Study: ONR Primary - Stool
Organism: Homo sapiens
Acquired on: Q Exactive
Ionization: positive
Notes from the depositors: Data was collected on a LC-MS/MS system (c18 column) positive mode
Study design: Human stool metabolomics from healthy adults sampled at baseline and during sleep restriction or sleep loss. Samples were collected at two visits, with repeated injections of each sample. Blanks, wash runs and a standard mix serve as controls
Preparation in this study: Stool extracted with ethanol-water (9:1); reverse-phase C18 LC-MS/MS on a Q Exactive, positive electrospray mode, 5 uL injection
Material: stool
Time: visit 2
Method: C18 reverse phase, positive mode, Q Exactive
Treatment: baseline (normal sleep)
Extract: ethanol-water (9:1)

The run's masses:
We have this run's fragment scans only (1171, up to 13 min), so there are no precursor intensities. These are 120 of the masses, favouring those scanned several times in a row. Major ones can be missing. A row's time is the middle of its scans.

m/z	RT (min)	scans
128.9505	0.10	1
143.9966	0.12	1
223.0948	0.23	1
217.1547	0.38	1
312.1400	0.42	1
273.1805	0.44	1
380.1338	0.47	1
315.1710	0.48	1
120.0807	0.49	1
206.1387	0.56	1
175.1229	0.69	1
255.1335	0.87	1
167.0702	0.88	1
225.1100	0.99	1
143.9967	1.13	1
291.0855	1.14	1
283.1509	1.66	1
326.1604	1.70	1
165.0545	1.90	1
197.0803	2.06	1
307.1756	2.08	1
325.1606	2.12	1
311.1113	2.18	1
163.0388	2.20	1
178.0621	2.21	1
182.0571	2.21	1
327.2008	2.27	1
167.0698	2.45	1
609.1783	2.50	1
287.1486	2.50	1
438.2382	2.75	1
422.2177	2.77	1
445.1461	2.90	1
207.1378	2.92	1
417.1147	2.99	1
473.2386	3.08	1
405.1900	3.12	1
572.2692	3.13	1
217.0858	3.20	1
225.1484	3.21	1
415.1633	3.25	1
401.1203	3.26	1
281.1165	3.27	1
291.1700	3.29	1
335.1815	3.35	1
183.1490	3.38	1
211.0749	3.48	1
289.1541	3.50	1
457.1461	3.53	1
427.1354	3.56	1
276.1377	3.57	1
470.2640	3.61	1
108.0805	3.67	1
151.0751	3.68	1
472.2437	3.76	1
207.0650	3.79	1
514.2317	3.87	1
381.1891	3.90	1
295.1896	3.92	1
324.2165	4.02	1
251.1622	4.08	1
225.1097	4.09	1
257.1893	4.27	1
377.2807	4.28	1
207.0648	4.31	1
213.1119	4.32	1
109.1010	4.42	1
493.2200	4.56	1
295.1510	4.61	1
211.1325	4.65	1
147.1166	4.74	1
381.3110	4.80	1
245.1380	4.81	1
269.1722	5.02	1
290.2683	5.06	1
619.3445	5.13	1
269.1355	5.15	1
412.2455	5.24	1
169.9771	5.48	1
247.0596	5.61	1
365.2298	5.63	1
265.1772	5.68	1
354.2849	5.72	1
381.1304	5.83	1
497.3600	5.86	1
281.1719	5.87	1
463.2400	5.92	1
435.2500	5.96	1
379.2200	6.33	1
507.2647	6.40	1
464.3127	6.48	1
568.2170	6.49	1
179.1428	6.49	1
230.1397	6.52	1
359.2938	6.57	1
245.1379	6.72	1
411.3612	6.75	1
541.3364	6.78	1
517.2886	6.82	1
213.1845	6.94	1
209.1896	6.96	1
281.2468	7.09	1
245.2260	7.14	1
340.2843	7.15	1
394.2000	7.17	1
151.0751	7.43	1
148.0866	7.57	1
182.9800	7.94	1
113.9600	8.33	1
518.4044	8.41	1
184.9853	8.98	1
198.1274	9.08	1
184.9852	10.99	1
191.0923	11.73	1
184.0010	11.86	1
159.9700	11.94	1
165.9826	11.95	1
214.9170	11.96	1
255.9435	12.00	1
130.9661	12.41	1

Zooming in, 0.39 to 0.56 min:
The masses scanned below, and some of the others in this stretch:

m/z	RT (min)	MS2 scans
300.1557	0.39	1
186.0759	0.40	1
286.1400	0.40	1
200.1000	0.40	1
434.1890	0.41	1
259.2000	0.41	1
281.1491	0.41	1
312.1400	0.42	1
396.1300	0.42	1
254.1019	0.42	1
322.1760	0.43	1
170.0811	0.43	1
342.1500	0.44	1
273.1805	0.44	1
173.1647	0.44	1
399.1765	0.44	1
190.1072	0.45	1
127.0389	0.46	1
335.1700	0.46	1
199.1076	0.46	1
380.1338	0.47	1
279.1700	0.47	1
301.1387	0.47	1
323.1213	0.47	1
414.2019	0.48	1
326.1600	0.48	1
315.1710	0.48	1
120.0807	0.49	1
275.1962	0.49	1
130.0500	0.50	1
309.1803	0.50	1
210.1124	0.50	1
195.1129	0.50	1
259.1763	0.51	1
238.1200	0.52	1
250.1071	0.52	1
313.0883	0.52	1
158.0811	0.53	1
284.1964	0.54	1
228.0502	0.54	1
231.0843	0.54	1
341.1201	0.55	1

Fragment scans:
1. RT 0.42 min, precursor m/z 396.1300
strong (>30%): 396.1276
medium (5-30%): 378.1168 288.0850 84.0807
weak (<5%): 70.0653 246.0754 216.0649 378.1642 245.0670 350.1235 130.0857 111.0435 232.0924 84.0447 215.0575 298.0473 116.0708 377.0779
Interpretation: Small ions: 130.0857 C6H12NO2+, 116.0708 C5H10NO2+, 111.0435 C6H7O2+, 84.0807 C5H10N+, 84.0447 C4H6NO+, 70.0653 C4H8N+. Possible markers: 84.0807 (lysine or pipecolate immonium), 70.0653 (proline immonium).

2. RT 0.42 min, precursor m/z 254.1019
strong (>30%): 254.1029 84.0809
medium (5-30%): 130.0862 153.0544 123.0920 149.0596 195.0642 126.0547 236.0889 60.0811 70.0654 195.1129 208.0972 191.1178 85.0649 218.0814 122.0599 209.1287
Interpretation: The ion is C12H16NO5+. Confidence 1.00.
Annotated peaks:
60.0811 C3H10N+
70.0654 C4H8N+
84.0809 C5H10N+
85.0649 C5H9O+
122.0599 C7H8NO+
126.0547 C6H8NO2+
130.0862 C6H12NO2+
149.0596 C9H9O2+
153.0544 C8H9O3+
195.0642 C10H11O4+ loss of C2H5NO
208.0972 C11H14NO3+ loss of CH2O2
218.0814 C12H12NO3+ loss of 2 H2O
254.1029 precursor

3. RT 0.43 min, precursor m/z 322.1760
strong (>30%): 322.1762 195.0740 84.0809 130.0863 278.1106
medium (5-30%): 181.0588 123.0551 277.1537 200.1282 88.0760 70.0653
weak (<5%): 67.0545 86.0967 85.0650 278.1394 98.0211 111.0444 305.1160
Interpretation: Ion formula probably C16H24N3O4+. This ion alone may not settle the call. Confidence 0.75.
Annotated peaks:
67.0545 C5H7+
70.0653 C4H8N+
84.0809 C5H10N+
85.0650 C5H9O+
86.0967 C5H12N+
88.0760 C4H10NO+
111.0444 C6H7O2+
123.0551 C6H7N2O+
130.0863 C6H12NO2+
200.1282 C10H18NO3+
277.1537 C15H21N2O3+ loss of CH3NO
278.1394 C15H20NO4+ loss of CH4N2
322.1762 precursor

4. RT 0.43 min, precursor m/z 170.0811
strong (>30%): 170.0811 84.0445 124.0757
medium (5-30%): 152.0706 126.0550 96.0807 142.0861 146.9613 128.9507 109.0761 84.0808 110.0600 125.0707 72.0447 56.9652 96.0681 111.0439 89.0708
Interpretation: The ion is C8H12NO3+. Confidence 0.95.
Annotated peaks:
72.0447 C3H6NO+ loss of C5H6O2
84.0445 C4H6NO+ loss of C4H6O2
84.0808 C5H10N+ loss of C3H2O3
96.0807 C6H10N+ loss of C2H2O3
110.0600 C6H8NO+ loss of C2H4O2
111.0439 C6H7O2+ loss of C2H5NO
124.0757 C7H10NO+ loss of CH2O2
126.0550 C6H8NO2+ loss of C2H4O
142.0861 C7H12NO2+ loss of CO
152.0706 C8H10NO2+ loss of H2O
170.0811 precursor

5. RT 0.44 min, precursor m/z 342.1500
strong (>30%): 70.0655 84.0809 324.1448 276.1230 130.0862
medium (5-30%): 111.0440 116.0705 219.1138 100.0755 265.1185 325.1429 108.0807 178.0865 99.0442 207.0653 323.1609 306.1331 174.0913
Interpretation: Small ions: 130.0862 C6H12NO2+, 116.0705 C5H10NO2+, 111.0440 C6H7O2+, 108.0807 C7H10N+, 100.0755 C5H10NO+, 99.0442 C5H7O2+, 84.0809 C5H10N+, 70.0655 C4H8N+. Possible markers: 84.0809 (lysine or pipecolate immonium), 70.0655 (proline immonium).

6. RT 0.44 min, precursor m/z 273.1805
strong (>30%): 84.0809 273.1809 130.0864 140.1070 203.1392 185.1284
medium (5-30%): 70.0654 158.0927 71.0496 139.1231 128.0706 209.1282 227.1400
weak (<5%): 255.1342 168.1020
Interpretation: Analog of Lys-C4:0 (CCCC(=O)NC(CCCCN)C(=O)O); mass difference +56.0262, +C3H4O. So [M+H]+ of C13H24N2O4. The formula is firmer than the structure.
Annotated peaks:
70.0654 C4H8N+
71.0496 C4H7O+
84.0809 C5H10N+
130.0864 C6H12NO2+
140.1070 C8H14NO+
168.1020 C9H14NO2+
185.1284 C9H17N2O2+ loss of C4H8O2
203.1392 C9H19N2O3+ loss of C4H6O
273.1809 precursor

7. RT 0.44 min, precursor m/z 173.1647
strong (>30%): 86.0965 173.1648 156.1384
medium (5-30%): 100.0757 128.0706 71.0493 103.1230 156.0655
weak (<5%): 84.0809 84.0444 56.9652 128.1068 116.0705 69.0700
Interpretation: Likely formula C9H20N2O ([M+H]+, ion C9H21N2O+). Confidence 0.97. Likely class: Carboximidic acids and derivatives.
Annotated peaks:
71.0493 C4H7O+
84.0809 C5H10N+ loss of C4H11NO
86.0965 C5H12N+ loss of C4H9NO
100.0757 C5H10NO+ loss of C4H11N
103.1230 C5H15N2+ loss of C4H6O
156.1384 C9H18NO+ loss of NH3
173.1648 precursor
Chance of each structure for C9H20N2O [M+H]+:
N-(5-aminopentyl)butanamide, CCCC(=O)NCCCCCN (in silico) (11%)
N-(5-aminopentyl)-2-methylpropanamide, CC(C)C(=O)NCCCCCN (5%)
not listed (84%)

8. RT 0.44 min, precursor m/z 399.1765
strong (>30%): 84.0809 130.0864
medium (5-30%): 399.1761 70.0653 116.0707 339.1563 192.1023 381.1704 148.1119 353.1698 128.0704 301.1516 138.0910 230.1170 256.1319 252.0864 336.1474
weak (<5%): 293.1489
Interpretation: Small ions: 148.1119 C10H14N+, 138.0910 C8H12NO+, 130.0864 C6H12NO2+, 128.0704 C6H10NO2+, 116.0707 C5H10NO2+, 84.0809 C5H10N+, 70.0653 C4H8N+. Possible markers: 84.0809 (lysine or pipecolate immonium). Candidate ion formulas, none certain: C18H27N2O8+ 0.35.

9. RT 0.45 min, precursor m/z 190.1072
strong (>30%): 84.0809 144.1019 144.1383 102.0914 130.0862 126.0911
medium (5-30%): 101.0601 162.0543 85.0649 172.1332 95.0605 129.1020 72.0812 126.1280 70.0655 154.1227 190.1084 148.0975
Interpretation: The ion is C8H16NO4+. Confidence 1.00.
Annotated peaks:
70.0655 C4H8N+
72.0812 C4H10N+
84.0809 C5H10N+
85.0649 C5H9O+
101.0601 C5H9O2+ loss of C3H7NO2
102.0914 C5H12NO+ loss of C3H4O3
126.0911 C7H12NO+ loss of CH2O2 + H2O
130.0862 C6H12NO2+ loss of C2H4O2
144.1019 C7H14NO2+ loss of CH2O2
148.0975 C6H14NO3+ loss of C2H2O
190.1084 precursor

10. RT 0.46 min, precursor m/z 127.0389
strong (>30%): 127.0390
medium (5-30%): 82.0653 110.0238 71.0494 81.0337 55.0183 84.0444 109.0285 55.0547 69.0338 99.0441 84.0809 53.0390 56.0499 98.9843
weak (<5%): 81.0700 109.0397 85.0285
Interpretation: Mass differences fit H2O to 109.0285, CO to 99.0441, CH2O2 to 81.0337, C2H2O3 to 53.0390. Small ions: 109.0285 C6H5O2+, 99.0441 C5H7O2+, 85.0285 C4H5O2+, 81.0337 C5H5O+, 71.0494 C4H7O+, 69.0338 C4H5O+, 55.0547 C4H7+, 55.0183 C3H3O+, 53.0390 C4H5+.

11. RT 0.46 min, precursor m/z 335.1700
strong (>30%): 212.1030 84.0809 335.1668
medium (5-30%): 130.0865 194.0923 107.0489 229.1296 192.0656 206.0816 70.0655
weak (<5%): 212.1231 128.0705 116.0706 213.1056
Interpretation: Small ions: 130.0865 C6H12NO2+, 107.0489 C7H7O+, 84.0809 C5H10N+, 70.0655 C4H8N+. Possible markers: 84.0809 (lysine or pipecolate immonium).

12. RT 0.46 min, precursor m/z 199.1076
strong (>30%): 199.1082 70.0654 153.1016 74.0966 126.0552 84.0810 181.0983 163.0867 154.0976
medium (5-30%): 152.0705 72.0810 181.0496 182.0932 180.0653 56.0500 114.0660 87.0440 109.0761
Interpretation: The ion is C9H15N2O3+. Confidence 0.99.
Annotated peaks:
56.0500 C3H6N+
70.0654 C4H8N+
72.0810 C4H10N+
74.0966 C4H12N+
84.0810 C5H10N+
87.0440 C4H7O2+
109.0761 C6H9N2+ loss of C3H6O3
126.0552 C6H8NO2+ loss of C3H7NO
152.0705 C8H10NO2+ loss of CH5NO
153.1016 C8H13N2O+ loss of CH2O2
163.0867 C9H11N2O+ loss of 2 H2O
199.1082 precursor

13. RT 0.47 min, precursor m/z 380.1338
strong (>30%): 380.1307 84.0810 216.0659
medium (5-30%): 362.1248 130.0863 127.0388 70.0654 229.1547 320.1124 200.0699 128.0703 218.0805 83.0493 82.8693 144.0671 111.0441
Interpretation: Mass differences fit H2O to 362.1248, C2H4O2 to 320.1124, C6H10O5 to 218.0805, C6H12O6 to 200.0699. Small ions: 130.0863 C6H12NO2+, 128.0703 C6H10NO2+, 127.0388 C6H7O3+, 111.0441 C6H7O2+, 84.0810 C5H10N+, 83.0493 C5H7O+, 70.0654 C4H8N+. Possible markers: 84.0810 (lysine or pipecolate immonium), 70.0654 (proline immonium).

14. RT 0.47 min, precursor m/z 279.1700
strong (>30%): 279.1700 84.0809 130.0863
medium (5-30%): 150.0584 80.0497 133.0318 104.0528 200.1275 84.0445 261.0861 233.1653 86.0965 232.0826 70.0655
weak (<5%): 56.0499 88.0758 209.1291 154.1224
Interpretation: Likely formula C15H23N2O3 ([M]+, ion C15H23N2O3+). Confidence 0.81. Likely class: Carboxylic acids and derivatives.
Annotated peaks:
56.0499 C3H6N+
70.0655 C4H8N+
80.0497 C5H6N+
84.0445 C4H6NO+
84.0809 C5H10N+
86.0965 C5H12N+
88.0758 C4H10NO+
130.0863 C6H12NO2+
154.1224 C9H16NO+
200.1275 C10H18NO3+ loss of C5H5N
209.1291 C11H17N2O2+ loss of C4H6O
233.1653 C14H21N2O+ loss of CH2O2
279.1700 precursor
Chance of each structure for C15H23N2O3 [M]+:
CCCC(=O)NC(CCCC[n+]1ccccc1)C(=O)O (in silico) (21%)
not listed (79%)

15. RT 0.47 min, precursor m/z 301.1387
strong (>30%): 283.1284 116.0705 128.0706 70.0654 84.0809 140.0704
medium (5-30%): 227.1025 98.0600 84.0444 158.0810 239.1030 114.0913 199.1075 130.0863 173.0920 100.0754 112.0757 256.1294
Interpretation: Likely formula C13H20N2O6 ([M+H]+, ion C13H21N2O6+). Confidence 0.79.
Annotated peaks:
70.0654 C4H8N+
84.0444 C4H6NO+
84.0809 C5H10N+
98.0600 C5H8NO+
100.0754 C5H10NO+
112.0757 C6H10NO+
114.0913 C6H12NO+
116.0705 C5H10NO2+
128.0706 C6H10NO2+
130.0863 C6H12NO2+
140.0704 C7H10NO2+
158.0810 C7H12NO3+
173.0920 C7H13N2O3+
199.1075 C9H15N2O3+
227.1025 C10H15N2O4+ loss of C3H6O2
239.1030 C11H15N2O4+ loss of C2H6O2
283.1284 C13H19N2O5+ loss of H2O

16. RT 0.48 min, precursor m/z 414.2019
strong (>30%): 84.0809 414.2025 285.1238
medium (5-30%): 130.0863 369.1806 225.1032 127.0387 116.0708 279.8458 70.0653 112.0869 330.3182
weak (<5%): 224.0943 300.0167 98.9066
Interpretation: Mass differences fit CH3NO to 369.1806. Candidate ion formulas, none certain: C22H28N3O5+ 0.86. If right, neutral C22H27N3O5, [M+H]+. Assuming C22H28N3O5+: assigned ions: 369.1806 C21H25N2O4+, 285.1238 C16H17N2O3+, 130.0863 C6H12NO2+, 127.0387 C6H7O3+, 116.0708 C5H10NO2+, 112.0869 C5H10N3+, 84.0809 C5H10N+, 70.0653 C4H8N+.

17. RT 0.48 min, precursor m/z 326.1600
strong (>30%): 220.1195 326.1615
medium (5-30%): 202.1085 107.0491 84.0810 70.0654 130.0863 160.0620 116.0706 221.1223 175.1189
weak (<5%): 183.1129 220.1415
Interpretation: Small ions: 160.0620 C7H6N5+, 130.0863 C6H12NO2+, 116.0706 C5H10NO2+, 107.0491 C7H7O+, 84.0810 C5H10N+, 70.0654 C4H8N+. Possible markers: 84.0810 (lysine or pipecolate immonium).

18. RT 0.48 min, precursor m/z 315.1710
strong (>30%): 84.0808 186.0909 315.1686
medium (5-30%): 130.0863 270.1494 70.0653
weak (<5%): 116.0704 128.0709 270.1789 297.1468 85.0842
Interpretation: The ion is C18H23N2O3+. Confidence 0.98.
Annotated peaks:
70.0653 C4H8N+
84.0808 C5H10N+
116.0704 C5H10NO2+
130.0863 C6H12NO2+
186.0909 C12H12NO+
270.1494 C17H20NO2+ loss of CH3NO
315.1686 precursor

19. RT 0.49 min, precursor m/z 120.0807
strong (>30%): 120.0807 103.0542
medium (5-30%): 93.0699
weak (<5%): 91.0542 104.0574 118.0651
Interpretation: The ion is C8H10N+. Possibly formed in the source. Confidence 1.00.
Annotated peaks:
91.0542 C7H7+ loss of CH3N
93.0699 C7H9+ loss of HCN
103.0542 C8H7+ loss of NH3
120.0807 precursor

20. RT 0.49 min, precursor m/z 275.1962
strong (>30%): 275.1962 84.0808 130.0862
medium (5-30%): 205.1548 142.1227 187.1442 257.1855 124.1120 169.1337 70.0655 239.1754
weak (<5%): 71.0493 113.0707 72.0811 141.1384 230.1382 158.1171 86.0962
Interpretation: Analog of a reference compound (CC(=O)NC(CCCCNC(C)CO)C(=O)O); mass difference +28.0313, +C2H4. That gives C13H26N2O4 ([M+H]+). The link is tentative.
Annotated peaks:
84.0808 C5H10N+
86.0962 C5H12N+
124.1120 C8H14N+
130.0862 C6H12NO2+
141.1384 C8H17N2+
142.1227 C8H16NO+
158.1171 C8H16NO2+
169.1337 C9H17N2O+
187.1442 C9H19N2O2+ loss of C4H8O2
205.1548 C9H21N2O3+ loss of C4H6O
239.1754 C13H23N2O2+ loss of 2 H2O
257.1855 C13H25N2O3+ loss of H2O
275.1962 precursor

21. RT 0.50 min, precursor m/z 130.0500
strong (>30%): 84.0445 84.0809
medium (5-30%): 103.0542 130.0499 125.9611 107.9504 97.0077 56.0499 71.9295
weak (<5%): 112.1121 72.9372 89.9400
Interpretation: [M+H]+ of C5H7NO3; best candidate, uncertain: Pyroglutamic acid, O=C1CCC(C(=O)O)N1. Confidence 0.70. Likely class: Carboxylic acids and derivatives.
Annotated peaks:
56.0499 C3H6N+ loss of C2H2O3
84.0445 C4H6NO+ loss of CH2O2
130.0499 precursor
Chance of each structure:
Pyroglutamic acid, O=C1CCC(C(=O)O)N1 as [M+H]+ (70%)
glutamic acid, NC(CCC(=O)O)C(=O)O as [M+H-H2O]+ (9%)
not listed (21%)

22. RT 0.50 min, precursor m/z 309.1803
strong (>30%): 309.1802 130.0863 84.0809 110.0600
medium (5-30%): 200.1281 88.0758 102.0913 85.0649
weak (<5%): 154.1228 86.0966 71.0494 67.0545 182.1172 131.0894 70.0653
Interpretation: Ion formula probably C16H25N2O4+. Confidence 0.81.
Annotated peaks:
67.0545 C5H7+
71.0494 C4H7O+
84.0809 C5H10N+
85.0649 C5H9O+
86.0966 C5H12N+
88.0758 C4H10NO+
102.0913 C5H12NO+
110.0600 C6H8NO+
130.0863 C6H12NO2+
154.1228 C9H16NO+
200.1281 C10H18NO3+
309.1802 precursor

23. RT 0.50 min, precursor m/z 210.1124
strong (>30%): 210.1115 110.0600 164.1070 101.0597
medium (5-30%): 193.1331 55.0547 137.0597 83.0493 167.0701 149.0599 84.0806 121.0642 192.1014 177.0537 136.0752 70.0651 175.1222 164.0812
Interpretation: The ion is C11H16NO3+. Confidence 0.99.
Annotated peaks:
55.0547 C4H7+
70.0651 C4H8N+
83.0493 C5H7O+
84.0806 C5H10N+
101.0597 C5H9O2+
110.0600 C6H8NO+
121.0642 C8H9O+ loss of C3H7NO2
136.0752 C8H10NO+ loss of C3H6O2
137.0597 C8H9O2+ loss of C3H7NO
149.0599 C9H9O2+ loss of C2H7NO
164.1070 C10H14NO+ loss of CH2O2
167.0701 C9H11O3+ loss of C2H5N
192.1014 C11H14NO2+ loss of H2O
210.1115 precursor
Chance of each structure for C11H15NO3 [M+H]+:
5-(4-methyl-2-oxo-1-pyridinyl)pentanoic acid, Cc1ccn(CCCCC(=O)O)c(=O)c1 (6%)
5-(3-methyl-2-oxo-1-pyridinyl)pentanoic acid, Cc1cccn(CCCCC(=O)O)c1=O (4%)
not listed (90%)

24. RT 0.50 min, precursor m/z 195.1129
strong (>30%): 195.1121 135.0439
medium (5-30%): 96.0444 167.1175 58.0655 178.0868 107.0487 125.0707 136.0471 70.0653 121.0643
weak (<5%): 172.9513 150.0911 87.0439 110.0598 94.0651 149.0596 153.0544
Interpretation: Ion formula probably C10H15N2O2+. Confidence 0.83.
Annotated peaks:
58.0655 C3H8N+
70.0653 C4H8N+
87.0439 C4H7O2+
94.0651 C6H8N+
96.0444 C5H6NO+ loss of C5H9NO
107.0487 C7H7O+ loss of C3H8N2O
110.0598 C6H8NO+ loss of C4H7NO
121.0643 C8H9O+ loss of C2H6N2O
125.0707 C6H9N2O+ loss of C4H6O
135.0439 C8H7O2+ loss of C2H8N2
149.0596 C9H9O2+ loss of CH6N2
150.0911 C9H12NO+ loss of CH3NO
167.1175 C9H15N2O+ loss of CO
178.0868 C10H12NO2+ loss of NH3
195.1121 precursor

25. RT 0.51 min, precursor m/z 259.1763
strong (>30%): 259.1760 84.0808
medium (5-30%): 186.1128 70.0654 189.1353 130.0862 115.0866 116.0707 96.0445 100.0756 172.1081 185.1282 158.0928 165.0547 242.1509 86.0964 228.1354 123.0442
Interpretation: Likely formula C11H22N4O3 ([M+H]+, ion C11H23N4O3+). Confidence 0.85.
Annotated peaks:
70.0654 C4H8N+
84.0808 C5H10N+
86.0964 C5H12N+
96.0445 C5H6NO+
100.0756 C5H10NO+
115.0866 C5H11N2O+
116.0707 C5H10NO2+
123.0442 C7H7O2+
130.0862 C6H12NO2+
158.0928 C6H12N3O2+
172.1081 C7H14N3O2+ loss of C4H9NO
185.1282 C9H17N2O2+ loss of C2H6N2O
186.1128 C9H16NO3+ loss of C2H7N3
189.1353 C7H17N4O2+ loss of C4H6O
259.1760 precursor
Chance of each structure for C11H22N4O3 [M+H]+:
CCCC(=O)NC(CCCNC(N)=NC)C(=O)O (in silico) (17%)
not listed (83%)

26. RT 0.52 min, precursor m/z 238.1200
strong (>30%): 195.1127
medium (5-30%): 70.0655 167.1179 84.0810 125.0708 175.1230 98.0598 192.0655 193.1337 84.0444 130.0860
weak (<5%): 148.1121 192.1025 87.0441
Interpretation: Small ions: 167.1179 C9H15N2O+, 130.0860 C6H12NO2+, 125.0708 C6H9N2O+, 98.0598 C5H8NO+, 84.0810 C5H10N+, 84.0444 C4H6NO+, 70.0655 C4H8N+. Possible markers: 84.0810 (lysine or pipecolate immonium), 70.0655 (proline immonium).

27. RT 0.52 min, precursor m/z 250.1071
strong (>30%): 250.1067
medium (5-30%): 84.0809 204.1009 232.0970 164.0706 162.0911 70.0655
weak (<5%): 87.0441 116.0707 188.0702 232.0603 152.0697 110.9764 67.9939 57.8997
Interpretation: The ion is C13H16NO4+. Confidence 0.98.
Annotated peaks:
70.0655 C4H8N+
84.0809 C5H10N+
87.0441 C4H7O2+
116.0707 C5H10NO2+
152.0697 C8H10NO2+ loss of C5H6O2
162.0911 C10H12NO+ loss of C3H4O3
164.0706 C9H10NO2+ loss of C4H6O2
188.0702 C11H10NO2+ loss of C2H6O2
204.1009 C12H14NO2+ loss of CH2O2
232.0970 C13H14NO3+ loss of H2O
250.1067 precursor

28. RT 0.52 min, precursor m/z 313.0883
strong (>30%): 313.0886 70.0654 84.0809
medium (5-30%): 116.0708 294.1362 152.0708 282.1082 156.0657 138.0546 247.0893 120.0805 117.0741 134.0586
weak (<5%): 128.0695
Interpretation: Small ions: 84.0809 C5H10N+, 70.0654 C4H8N+. Possible markers: 84.0809 (lysine or pipecolate immonium), 70.0654 (proline immonium).

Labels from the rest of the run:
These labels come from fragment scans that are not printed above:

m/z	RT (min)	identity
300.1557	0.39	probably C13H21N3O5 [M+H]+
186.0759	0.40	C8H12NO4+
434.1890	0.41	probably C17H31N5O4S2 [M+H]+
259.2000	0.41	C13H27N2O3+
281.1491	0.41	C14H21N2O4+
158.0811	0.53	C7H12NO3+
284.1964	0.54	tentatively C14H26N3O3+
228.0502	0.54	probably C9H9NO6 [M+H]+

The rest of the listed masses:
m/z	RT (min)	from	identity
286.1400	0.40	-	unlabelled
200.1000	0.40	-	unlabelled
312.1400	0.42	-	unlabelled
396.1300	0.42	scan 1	unlabelled
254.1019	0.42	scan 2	C12H16NO5+
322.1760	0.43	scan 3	tentatively C16H24N3O4+
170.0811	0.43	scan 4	C8H12NO3+
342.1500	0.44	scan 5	unlabelled
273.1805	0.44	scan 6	probably C13H24N2O4 [M+H]+
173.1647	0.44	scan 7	probably C9H20N2O [M+H]+
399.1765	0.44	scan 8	unlabelled
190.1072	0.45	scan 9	C8H16NO4+
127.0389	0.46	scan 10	unlabelled
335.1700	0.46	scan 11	unlabelled
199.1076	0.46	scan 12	C9H15N2O3+
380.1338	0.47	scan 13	unlabelled
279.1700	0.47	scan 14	probably C15H23N2O3 [M]+
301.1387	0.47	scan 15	probably C13H20N2O6 [M+H]+
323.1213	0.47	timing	probably [M+Na]+ of the molecule that gives 301.1387 (C13H20N2O6)
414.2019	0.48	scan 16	unlabelled
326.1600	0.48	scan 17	unlabelled
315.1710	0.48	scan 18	C18H23N2O3+
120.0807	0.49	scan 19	C8H10N+
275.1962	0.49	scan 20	probably C13H26N2O4 [M+H]+
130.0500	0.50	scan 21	tentatively Pyroglutamic acid, C5H7NO3 [M+H]+
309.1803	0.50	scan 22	tentatively C16H25N2O4+
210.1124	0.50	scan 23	C11H16NO3+
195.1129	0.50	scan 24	tentatively C10H15N2O2+
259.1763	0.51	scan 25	probably C11H22N4O3 [M+H]+
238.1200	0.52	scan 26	unlabelled
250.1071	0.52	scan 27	C13H16NO4+
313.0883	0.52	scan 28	unlabelled
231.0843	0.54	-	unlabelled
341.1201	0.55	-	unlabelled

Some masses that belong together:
- At 0.47 min, 2 masses probably come from one molecule, C13H20N2O6: 301.1387 [M+H]+ and 323.1213 [M+Na]+.